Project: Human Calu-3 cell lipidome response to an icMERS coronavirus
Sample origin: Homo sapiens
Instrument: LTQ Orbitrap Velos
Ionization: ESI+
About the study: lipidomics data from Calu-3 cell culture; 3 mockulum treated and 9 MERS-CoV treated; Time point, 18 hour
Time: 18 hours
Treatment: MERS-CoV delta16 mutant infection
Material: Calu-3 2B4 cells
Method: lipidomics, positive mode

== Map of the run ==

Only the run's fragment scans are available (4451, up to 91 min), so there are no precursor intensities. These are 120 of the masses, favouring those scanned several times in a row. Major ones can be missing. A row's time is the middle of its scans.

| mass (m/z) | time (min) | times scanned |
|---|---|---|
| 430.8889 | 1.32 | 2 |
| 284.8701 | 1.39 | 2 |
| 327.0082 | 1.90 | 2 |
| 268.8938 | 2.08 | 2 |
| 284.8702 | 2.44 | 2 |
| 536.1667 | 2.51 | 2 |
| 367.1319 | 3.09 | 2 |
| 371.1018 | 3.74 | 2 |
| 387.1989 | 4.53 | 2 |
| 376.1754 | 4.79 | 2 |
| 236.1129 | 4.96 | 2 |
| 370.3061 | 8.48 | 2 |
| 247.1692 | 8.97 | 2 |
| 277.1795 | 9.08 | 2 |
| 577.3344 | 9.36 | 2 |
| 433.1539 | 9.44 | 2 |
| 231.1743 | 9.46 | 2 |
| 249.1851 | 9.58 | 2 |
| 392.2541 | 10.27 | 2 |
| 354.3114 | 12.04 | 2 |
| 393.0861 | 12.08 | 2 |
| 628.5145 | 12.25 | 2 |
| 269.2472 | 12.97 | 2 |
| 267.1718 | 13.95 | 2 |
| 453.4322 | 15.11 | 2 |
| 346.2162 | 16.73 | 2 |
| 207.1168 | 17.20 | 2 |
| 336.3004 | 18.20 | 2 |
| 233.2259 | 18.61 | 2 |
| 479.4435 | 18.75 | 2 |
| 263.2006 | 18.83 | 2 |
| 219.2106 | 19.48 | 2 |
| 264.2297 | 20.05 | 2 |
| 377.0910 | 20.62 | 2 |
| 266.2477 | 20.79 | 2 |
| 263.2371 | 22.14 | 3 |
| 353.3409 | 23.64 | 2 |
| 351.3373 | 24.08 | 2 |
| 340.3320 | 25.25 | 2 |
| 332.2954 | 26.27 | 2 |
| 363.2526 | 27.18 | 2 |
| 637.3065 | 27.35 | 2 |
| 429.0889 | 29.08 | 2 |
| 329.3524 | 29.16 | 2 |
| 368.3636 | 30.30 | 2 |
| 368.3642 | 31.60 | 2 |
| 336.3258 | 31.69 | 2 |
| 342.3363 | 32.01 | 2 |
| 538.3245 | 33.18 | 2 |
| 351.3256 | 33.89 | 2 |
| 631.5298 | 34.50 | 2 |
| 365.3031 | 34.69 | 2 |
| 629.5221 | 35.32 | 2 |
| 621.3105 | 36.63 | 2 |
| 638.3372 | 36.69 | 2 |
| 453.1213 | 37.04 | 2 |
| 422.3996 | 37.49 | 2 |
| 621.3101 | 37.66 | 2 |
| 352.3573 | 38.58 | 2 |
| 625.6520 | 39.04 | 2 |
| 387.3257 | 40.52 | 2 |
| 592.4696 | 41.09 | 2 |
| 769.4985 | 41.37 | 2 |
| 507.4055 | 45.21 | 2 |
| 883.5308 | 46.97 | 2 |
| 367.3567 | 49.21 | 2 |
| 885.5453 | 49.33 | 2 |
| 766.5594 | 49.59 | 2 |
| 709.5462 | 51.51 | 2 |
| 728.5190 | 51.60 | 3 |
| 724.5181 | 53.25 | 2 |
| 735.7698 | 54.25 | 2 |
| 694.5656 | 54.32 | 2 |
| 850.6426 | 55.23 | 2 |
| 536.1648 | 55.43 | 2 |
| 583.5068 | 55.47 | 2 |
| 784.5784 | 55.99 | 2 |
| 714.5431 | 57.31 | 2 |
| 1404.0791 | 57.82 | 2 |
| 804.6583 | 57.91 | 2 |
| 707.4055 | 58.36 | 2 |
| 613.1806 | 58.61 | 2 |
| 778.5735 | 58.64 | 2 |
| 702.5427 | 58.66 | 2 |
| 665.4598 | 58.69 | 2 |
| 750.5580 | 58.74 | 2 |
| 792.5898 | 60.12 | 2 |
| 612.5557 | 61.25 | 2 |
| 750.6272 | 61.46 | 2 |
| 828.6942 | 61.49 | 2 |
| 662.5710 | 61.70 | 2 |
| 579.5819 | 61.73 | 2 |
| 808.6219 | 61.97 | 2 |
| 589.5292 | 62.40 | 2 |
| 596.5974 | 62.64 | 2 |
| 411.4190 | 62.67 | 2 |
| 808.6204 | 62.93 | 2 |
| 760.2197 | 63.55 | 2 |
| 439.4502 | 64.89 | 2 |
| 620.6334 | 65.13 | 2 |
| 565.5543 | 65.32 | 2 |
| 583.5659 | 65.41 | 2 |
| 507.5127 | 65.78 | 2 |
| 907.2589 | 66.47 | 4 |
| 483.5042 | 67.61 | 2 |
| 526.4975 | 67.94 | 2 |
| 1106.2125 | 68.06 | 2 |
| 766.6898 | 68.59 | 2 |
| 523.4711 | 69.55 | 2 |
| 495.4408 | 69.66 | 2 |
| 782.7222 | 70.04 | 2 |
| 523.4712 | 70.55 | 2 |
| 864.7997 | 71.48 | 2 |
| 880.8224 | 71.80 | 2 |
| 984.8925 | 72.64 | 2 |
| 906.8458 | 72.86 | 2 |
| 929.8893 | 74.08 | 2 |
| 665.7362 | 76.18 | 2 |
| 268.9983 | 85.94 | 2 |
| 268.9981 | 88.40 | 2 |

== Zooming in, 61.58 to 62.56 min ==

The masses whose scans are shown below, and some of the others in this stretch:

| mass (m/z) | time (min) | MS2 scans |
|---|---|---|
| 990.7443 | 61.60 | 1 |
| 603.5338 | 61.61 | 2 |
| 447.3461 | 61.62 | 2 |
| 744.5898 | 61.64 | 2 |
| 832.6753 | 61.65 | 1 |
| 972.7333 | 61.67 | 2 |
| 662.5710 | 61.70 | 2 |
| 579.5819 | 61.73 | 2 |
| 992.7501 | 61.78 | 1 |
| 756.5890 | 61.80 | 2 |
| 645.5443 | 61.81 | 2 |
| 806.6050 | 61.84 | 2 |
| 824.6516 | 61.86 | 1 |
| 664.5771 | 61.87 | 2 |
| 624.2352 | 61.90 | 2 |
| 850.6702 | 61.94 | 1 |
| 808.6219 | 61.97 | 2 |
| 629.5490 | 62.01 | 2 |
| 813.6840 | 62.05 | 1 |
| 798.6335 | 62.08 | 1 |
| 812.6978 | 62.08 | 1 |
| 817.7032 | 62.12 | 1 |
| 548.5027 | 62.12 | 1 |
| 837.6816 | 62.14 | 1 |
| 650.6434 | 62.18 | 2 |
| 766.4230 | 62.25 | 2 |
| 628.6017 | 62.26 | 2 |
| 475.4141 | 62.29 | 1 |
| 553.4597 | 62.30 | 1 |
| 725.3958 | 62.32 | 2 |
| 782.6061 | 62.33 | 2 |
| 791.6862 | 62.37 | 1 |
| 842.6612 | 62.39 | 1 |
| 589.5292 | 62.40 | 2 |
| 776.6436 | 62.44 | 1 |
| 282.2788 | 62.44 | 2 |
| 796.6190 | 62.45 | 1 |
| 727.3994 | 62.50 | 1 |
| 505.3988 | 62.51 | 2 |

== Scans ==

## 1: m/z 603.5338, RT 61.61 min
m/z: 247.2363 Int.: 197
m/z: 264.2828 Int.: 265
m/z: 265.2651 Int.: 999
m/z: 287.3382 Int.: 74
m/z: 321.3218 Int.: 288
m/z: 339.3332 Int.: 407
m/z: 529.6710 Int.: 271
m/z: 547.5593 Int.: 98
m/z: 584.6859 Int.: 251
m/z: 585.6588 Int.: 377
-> Best ion formula, uncertain: C39H71O4+. A better scan would help confirm this.

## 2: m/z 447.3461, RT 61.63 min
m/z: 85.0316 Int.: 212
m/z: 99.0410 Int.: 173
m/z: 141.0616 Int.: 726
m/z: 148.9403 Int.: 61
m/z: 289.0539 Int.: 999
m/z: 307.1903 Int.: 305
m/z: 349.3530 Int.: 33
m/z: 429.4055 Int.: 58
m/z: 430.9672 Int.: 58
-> Best ion formula, uncertain: C28H47O4+. Much of the strong signal is not assigned to this ion.

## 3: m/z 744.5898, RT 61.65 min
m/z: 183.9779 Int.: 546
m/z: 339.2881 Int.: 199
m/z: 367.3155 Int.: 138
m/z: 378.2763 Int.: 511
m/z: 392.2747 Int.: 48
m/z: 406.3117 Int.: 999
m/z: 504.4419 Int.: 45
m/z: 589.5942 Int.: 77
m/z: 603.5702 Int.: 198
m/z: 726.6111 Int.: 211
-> Best ion formula, uncertain: C42H83NO7P+.
Peak formulas, by exact mass:
  603.5702 C40H75O3+ loss of C2H8NO4P
  589.5942 C40H77O2+ loss of C2H6NO5P
  504.4419 C32H58NO3+
  406.3117 C28H40NO+
  378.2763 C19H41NO4P+
  339.2881 C21H39O3+

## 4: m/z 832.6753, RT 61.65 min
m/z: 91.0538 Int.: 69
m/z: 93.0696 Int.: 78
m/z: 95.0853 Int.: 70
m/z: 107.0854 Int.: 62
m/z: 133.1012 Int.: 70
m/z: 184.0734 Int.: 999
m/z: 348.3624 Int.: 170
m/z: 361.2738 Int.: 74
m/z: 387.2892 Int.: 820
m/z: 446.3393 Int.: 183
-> PC 39:0, C47H94NO8P, [M+H]+; phosphatidylcholine by its class-specific fragments. Sum composition; the individual chains are not resolved.
Peak formulas, by exact mass:
  446.3393 C24H49NO4P+
  387.2892 C25H39O3+
  361.2738 C23H37O3+
  348.3624 C24H46N+
  184.0734 C5H15NO4P+
  133.1012 C10H13+
  107.0854 C8H11+
  95.0853 C7H11+
  93.0696 C7H9+
  91.0538 C7H7+

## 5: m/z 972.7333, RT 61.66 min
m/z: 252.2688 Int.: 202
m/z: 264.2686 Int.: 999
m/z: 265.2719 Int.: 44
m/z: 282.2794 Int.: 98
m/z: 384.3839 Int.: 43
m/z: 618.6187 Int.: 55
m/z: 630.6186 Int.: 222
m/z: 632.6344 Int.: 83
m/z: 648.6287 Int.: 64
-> C54H102NO13+; most likely C54H101NO13 as [M+H]+. No structure assigned.
Peak formulas, by exact mass:
  648.6287 C42H82NO3+
  632.6344 C42H82NO2+
  630.6186 C42H80NO2+
  618.6187 C41H80NO2+
  384.3839 C24H50NO2+
  282.2794 C18H36NO+
  264.2686 C18H34N+
  252.2688 C17H34N+

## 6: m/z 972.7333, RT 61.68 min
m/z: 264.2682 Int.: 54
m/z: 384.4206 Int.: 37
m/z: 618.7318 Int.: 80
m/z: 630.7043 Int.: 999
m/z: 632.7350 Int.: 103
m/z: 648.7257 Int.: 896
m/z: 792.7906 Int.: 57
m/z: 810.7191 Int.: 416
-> C54H102NO13+; most likely C54H101NO13 as [M+H]+. No structure assigned. A better scan would help confirm this.
Peak formulas, by exact mass:
  810.7191 C49H96NO7+ loss of C5H6O6
  264.2682 C18H34N+

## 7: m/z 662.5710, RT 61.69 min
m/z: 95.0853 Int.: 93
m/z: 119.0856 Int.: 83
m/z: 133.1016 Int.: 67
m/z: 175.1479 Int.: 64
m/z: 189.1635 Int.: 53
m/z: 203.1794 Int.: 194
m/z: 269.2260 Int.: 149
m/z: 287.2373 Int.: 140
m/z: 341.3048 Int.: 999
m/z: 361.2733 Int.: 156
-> [M+NH4]+ of DG 18:0_20:4, C41H72O5; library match, given at the level the spectrum supports. Double-bond positions are not determined.
Peak formulas, by exact mass:
  361.2733 C23H37O3+
  341.3048 C21H41O3+
  287.2373 C20H31O+
  269.2260 C20H29+
  203.1794 C15H23+
  189.1635 C14H21+
  175.1479 C13H19+
  133.1016 C10H13+
  119.0856 C9H11+
  95.0853 C7H11+

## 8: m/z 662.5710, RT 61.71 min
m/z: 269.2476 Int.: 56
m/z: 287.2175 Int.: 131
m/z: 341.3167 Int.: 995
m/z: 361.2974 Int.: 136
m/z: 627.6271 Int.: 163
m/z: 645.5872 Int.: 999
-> Best ion formula, uncertain: C41H76NO5+. A better scan would help confirm this. Much of the strong signal is not assigned to this ion.

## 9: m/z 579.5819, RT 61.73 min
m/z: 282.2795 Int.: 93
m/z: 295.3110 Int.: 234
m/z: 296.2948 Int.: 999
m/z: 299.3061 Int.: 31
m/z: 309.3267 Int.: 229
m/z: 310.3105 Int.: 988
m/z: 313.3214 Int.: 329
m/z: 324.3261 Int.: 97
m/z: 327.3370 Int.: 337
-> Likely N-[2-(heptadecanoylamino)ethyl]octadecanamide, CCCCCCCCCCCCCCCCCC(=O)NCCNC(=O)CCCCCCCCCCCCCCCC or a close isomer (C37H74N2O2, [M+H]+). Likely class: Fatty Acyls.
Peak formulas, by exact mass:
  327.3370 C20H43N2O+
  324.3261 C21H42NO+
  313.3214 C19H41N2O+
  310.3105 C20H40NO+
  309.3267 C20H41N2+
  296.2948 C19H38NO+
  295.3110 C19H39N2+
  282.2795 C18H36NO+

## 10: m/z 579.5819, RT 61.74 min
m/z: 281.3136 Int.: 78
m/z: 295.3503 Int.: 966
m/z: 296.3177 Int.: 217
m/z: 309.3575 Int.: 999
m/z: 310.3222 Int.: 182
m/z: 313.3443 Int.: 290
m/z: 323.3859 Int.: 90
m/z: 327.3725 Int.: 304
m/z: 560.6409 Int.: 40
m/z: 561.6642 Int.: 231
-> Ion formula C37H75N2O2+; adduct and structure open. A better scan would help confirm this. Much of the strong signal is not assigned to this ion.

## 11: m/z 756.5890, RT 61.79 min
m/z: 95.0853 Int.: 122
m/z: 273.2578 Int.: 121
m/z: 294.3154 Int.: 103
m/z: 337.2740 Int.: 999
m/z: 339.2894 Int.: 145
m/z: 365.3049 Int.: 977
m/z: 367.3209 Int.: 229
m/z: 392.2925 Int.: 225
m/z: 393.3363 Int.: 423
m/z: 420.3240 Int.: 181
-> Ion formula C43H83NO7P+; adduct and structure open.
Peak formulas, by exact mass:
  420.3240 C22H47NO4P+
  393.3363 C25H45O3+
  392.2925 C20H43NO4P+
  367.3209 C23H43O3+
  365.3049 C23H41O3+
  339.2894 C21H39O3+
  337.2740 C21H37O3+
  294.3154 C20H40N+
  273.2578 C20H33+
  95.0853 C7H11+

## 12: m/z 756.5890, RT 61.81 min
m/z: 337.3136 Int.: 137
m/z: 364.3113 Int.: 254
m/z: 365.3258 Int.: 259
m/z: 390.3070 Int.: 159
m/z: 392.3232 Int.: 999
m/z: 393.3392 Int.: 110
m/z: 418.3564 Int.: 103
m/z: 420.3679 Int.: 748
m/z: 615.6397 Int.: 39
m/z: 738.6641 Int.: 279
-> Best ion formula, uncertain: C43H83NO7P+. A better scan would help confirm this.

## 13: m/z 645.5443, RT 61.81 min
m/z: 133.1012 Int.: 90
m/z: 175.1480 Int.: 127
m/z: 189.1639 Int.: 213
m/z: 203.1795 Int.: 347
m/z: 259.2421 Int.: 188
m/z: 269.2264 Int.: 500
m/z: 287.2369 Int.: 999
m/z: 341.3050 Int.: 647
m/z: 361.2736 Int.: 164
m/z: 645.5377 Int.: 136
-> C41H73O5+; most likely C41H72O5 as [M+H]+. No structure assigned.
Peak formulas, by exact mass:
  361.2736 C23H37O3+
  341.3050 C21H41O3+
  287.2369 C20H31O+
  269.2264 C20H29+
  259.2421 C19H31+
  203.1795 C15H23+
  189.1639 C14H21+
  175.1480 C13H19+
  133.1012 C10H13+

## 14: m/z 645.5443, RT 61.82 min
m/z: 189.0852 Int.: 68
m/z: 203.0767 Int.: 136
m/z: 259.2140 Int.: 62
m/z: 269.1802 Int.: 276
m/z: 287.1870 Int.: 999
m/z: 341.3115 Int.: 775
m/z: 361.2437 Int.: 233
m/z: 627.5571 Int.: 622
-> Best ion formula, uncertain: C41H73O5+. A better scan would help confirm this. Much of the strong signal is not assigned to this ion.

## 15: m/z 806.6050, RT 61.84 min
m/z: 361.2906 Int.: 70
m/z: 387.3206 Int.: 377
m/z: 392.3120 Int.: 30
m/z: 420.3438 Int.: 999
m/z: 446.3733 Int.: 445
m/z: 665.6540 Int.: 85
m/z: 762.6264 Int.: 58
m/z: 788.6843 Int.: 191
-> Best ion formula, uncertain: C47H85NO7P+. A better scan would help confirm this.

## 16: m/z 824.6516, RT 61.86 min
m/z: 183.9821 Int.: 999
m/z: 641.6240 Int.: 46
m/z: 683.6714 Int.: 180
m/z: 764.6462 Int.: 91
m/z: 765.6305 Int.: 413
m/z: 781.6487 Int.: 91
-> Best ion formula, uncertain: C48H91NO7P+. A better scan would help confirm this. Much of the strong signal is not assigned to this ion.

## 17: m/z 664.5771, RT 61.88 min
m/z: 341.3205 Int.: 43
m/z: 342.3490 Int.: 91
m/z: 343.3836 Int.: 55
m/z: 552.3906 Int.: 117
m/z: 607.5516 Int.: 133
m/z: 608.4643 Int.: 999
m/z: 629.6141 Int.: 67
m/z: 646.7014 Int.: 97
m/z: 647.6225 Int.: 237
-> Best ion formula, uncertain: C41H76NO5+. The selected precursor is its M+2 isotope peak.

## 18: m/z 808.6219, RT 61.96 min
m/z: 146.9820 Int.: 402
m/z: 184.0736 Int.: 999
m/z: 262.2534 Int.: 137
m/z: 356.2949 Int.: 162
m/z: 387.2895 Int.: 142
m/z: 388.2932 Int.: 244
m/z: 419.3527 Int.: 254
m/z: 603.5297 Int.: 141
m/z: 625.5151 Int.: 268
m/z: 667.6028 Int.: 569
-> Best ion formula, uncertain: C47H87NO7P+.
Peak formulas, by exact mass:
  667.6028 C45H79O3+ loss of C2H8NO4P
  625.5151 C34H74O7P+ loss of C13H13N
  419.3527 C27H47O3+
  387.2895 C25H39O3+
  356.2949 C24H38NO+
  262.2534 C18H32N+
  184.0736 C5H15NO4P+

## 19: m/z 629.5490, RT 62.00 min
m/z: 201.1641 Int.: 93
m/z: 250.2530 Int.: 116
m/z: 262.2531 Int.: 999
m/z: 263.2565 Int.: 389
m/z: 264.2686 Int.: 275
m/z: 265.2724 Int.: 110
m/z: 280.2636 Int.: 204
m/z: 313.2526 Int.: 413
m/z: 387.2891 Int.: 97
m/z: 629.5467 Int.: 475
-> Best ion formula, uncertain: C41H73O4+. A better scan would help confirm this. Much of the strong signal is not assigned to this ion.

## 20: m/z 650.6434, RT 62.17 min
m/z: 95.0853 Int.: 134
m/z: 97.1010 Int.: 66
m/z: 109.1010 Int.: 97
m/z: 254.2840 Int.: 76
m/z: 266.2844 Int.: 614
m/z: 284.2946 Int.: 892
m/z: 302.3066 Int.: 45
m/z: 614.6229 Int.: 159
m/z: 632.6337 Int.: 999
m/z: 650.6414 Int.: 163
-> Tentatively the lipid Cer 42:1;O2 (C42H83NO3, [M+H]+).
Peak formulas, by exact mass:
  650.6414 precursor
  632.6337 C42H82NO2+ loss of H2O
  614.6229 C42H80NO+ loss of 2 H2O
  302.3066 C18H40NO2+
  284.2946 C18H38NO+
  266.2844 C18H36N+
  254.2840 C17H36N+
  109.1010 C8H13+
  97.1010 C7H13+
  95.0853 C7H11+

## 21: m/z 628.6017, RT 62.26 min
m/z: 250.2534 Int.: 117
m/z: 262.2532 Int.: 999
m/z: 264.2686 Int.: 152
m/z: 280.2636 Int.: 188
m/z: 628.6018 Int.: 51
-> Ion formula C42H78NO2+; adduct and structure open.
Peak formulas, by exact mass:
  628.6018 precursor
  280.2636 C18H34NO+
  264.2686 C18H34N+
  262.2532 C18H32N+
  250.2534 C17H32N+

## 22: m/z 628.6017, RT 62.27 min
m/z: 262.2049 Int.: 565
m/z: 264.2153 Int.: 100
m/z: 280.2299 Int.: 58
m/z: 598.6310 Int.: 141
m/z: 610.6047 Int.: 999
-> Ion formula C42H78NO2+; adduct and structure open. A better scan would help confirm this. Much of the strong signal is not assigned to this ion.

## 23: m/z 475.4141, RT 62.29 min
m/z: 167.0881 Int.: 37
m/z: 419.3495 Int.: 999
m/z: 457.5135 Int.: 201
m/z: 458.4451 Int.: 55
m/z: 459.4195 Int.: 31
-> Best ion formula, uncertain: C31H55O3+. A better scan would help confirm this.

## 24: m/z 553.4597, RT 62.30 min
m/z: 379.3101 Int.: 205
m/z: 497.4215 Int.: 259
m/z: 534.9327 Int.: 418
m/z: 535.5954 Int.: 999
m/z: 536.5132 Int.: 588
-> Ion formula C35H62NaO3+; adduct and structure open. This ion alone may not settle the call.

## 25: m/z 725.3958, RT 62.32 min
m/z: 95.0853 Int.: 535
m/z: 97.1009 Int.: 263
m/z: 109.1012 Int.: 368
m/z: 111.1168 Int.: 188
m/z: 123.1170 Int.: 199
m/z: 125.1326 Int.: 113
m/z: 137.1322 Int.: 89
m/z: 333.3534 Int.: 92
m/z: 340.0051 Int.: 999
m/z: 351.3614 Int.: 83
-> Low-mass fragments fit 137.1322 C10H17+, 125.1326 C9H17+, 123.1170 C9H15+, 111.1168 C8H15+, 109.1012 C8H13+, 97.1009 C7H13+, 95.0853 C7H11+.

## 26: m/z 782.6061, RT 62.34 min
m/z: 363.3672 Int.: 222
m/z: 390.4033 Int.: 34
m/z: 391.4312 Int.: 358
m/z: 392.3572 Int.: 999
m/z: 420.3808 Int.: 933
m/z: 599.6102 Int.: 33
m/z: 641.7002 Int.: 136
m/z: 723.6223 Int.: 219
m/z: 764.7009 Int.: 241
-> Ion formula C45H85NO7P+; adduct and structure open. A better scan would help confirm this.

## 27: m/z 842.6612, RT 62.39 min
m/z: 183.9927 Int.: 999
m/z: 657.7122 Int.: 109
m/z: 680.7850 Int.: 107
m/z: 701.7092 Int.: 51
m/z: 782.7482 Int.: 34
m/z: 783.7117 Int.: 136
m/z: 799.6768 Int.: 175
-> Best ion formula, uncertain: C48H93NO8P+. A better scan would help confirm this.
Peak formulas, by exact mass:
  183.9927 C7H5O4P+•

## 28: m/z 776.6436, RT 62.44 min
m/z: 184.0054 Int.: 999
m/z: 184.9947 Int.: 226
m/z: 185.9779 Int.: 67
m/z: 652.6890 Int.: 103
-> Best ion formula, uncertain: C44H89NO7P+. The selected precursor is its M+2 isotope peak.

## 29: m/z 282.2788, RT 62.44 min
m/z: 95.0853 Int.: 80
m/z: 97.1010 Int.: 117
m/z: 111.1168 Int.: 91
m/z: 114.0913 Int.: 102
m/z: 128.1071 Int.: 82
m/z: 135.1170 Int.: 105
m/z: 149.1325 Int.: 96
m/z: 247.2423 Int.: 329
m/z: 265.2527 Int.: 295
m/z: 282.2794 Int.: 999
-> Tentatively the lipid FA 18:1 amide (C18H35NO, [M+H]+).
Peak formulas, by exact mass:
  282.2794 precursor
  265.2527 C18H33O+ loss of NH3
  247.2423 C18H31+ loss of H2O + NH3
  149.1325 C11H17+
  135.1170 C10H15+
  128.1071 C7H14NO+ loss of C11H22
  114.0913 C6H12NO+ loss of C12H24
  111.1168 C8H15+ loss of C10H21NO
  97.1010 C7H13+ loss of C11H23NO
  95.0853 C7H11+ loss of C11H25NO

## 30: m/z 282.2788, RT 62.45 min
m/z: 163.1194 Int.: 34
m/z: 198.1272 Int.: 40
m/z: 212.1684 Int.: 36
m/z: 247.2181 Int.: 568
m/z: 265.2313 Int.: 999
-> Ion formula C18H36NO+; adduct and structure open. A better scan would help confirm this. Much of the strong signal is not assigned to this ion.

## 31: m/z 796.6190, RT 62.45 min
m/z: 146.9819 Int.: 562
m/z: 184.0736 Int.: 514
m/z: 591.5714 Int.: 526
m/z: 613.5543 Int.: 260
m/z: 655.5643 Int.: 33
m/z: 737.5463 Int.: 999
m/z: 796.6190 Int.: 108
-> Best ion formula, uncertain: C44H88NNaO7P+. Likely class: Glycerophospholipids.
Peak formulas, by exact mass:
  796.6190 precursor
  737.5463 C41H79NaO7P+ loss of C3H9N
  146.9819 C2H5NaO4P+

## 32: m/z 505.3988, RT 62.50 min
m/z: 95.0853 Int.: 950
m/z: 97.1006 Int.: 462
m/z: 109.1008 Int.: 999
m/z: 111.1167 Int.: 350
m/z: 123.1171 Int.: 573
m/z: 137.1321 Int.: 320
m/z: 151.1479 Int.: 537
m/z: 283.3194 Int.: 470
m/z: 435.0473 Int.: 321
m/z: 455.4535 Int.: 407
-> Best ion formula, uncertain: C30H53N2O4+. A better scan would help confirm this.
Peak formulas, by exact mass:
  151.1479 C11H19+
  137.1321 C10H17+
  123.1171 C9H15+
  111.1167 C8H15+
  109.1008 C8H13+
  97.1006 C7H13+
  95.0853 C7H11+

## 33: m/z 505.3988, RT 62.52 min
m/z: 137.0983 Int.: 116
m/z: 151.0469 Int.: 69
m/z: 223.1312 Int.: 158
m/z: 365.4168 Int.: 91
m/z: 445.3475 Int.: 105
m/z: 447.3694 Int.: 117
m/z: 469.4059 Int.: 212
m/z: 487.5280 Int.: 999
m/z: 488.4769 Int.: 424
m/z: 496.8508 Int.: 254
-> Best ion formula, uncertain: C30H53N2O4+. A better scan would help confirm this.

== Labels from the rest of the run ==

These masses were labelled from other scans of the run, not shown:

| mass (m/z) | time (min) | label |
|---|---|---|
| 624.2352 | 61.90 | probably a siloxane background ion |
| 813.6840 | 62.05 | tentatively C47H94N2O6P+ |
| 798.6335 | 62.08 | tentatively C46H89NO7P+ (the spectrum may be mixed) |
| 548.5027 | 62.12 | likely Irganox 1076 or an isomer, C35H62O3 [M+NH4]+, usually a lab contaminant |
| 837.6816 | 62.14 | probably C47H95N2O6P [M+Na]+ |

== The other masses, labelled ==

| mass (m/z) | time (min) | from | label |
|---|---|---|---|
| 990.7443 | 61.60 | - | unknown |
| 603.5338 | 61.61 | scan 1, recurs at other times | tentatively C39H71O4+ (perhaps background, or a peak's tail) |
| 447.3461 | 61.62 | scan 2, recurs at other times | tentatively C28H47O4+ (the spectrum may be mixed) (perhaps background, or a peak's tail) |
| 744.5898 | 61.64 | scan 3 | tentatively C42H83NO7P+ |
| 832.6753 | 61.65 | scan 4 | PC 39:0, C47H94NO8P [M+H]+ |
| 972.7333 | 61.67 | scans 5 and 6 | probably C54H101NO13 [M+H]+ |
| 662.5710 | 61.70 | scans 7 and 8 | putatively DG 18:0_20:4, C41H72O5 [M+NH4]+ |
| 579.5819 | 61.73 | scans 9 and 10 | likely N-[2-(heptadecanoylamino)ethyl]octadecanamide or an isomer, C37H74N2O2 [M+H]+, usually a lab contaminant |
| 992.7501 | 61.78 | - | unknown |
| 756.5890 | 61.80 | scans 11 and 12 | C43H83NO7P+ |
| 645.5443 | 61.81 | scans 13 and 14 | probably C41H72O5 [M+H]+ |
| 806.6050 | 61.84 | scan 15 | tentatively C47H85NO7P+ |
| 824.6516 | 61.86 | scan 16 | tentatively C48H91NO7P+ (the spectrum may be mixed) |
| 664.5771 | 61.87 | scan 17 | perhaps an isotope peak of C41H76NO5+ |
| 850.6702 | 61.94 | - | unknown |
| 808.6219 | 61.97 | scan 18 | tentatively C47H87NO7P+ |
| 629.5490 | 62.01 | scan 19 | tentatively C41H73O4+ (the spectrum may be mixed) |
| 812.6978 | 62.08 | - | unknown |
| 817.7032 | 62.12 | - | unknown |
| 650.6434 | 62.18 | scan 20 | tentatively Cer 42:1;O2, C42H83NO3 [M+H]+ |
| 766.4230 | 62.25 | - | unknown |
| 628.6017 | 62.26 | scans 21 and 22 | C42H78NO2+ |
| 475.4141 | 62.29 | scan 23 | tentatively C31H55O3+ |
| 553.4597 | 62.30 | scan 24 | probably C35H62NaO3+ |
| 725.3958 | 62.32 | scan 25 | unknown |
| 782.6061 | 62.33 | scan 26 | probably C45H85NO7P+ |
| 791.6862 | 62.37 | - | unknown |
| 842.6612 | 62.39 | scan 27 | tentatively C48H93NO8P+ |
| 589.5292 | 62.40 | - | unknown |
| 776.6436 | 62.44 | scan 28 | perhaps an isotope peak of C44H89NO7P+ |
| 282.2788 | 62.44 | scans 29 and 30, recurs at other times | tentatively FA 18:1 amide, C18H35NO [M+H]+, usually a lab contaminant (perhaps background, or a peak's tail) |
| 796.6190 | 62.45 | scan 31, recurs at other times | tentatively C44H88NNaO7P+ (perhaps background, or a peak's tail) |
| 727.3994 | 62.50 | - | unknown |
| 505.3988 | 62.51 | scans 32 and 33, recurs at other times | tentatively C30H53N2O4+ (perhaps background, or a peak's tail) |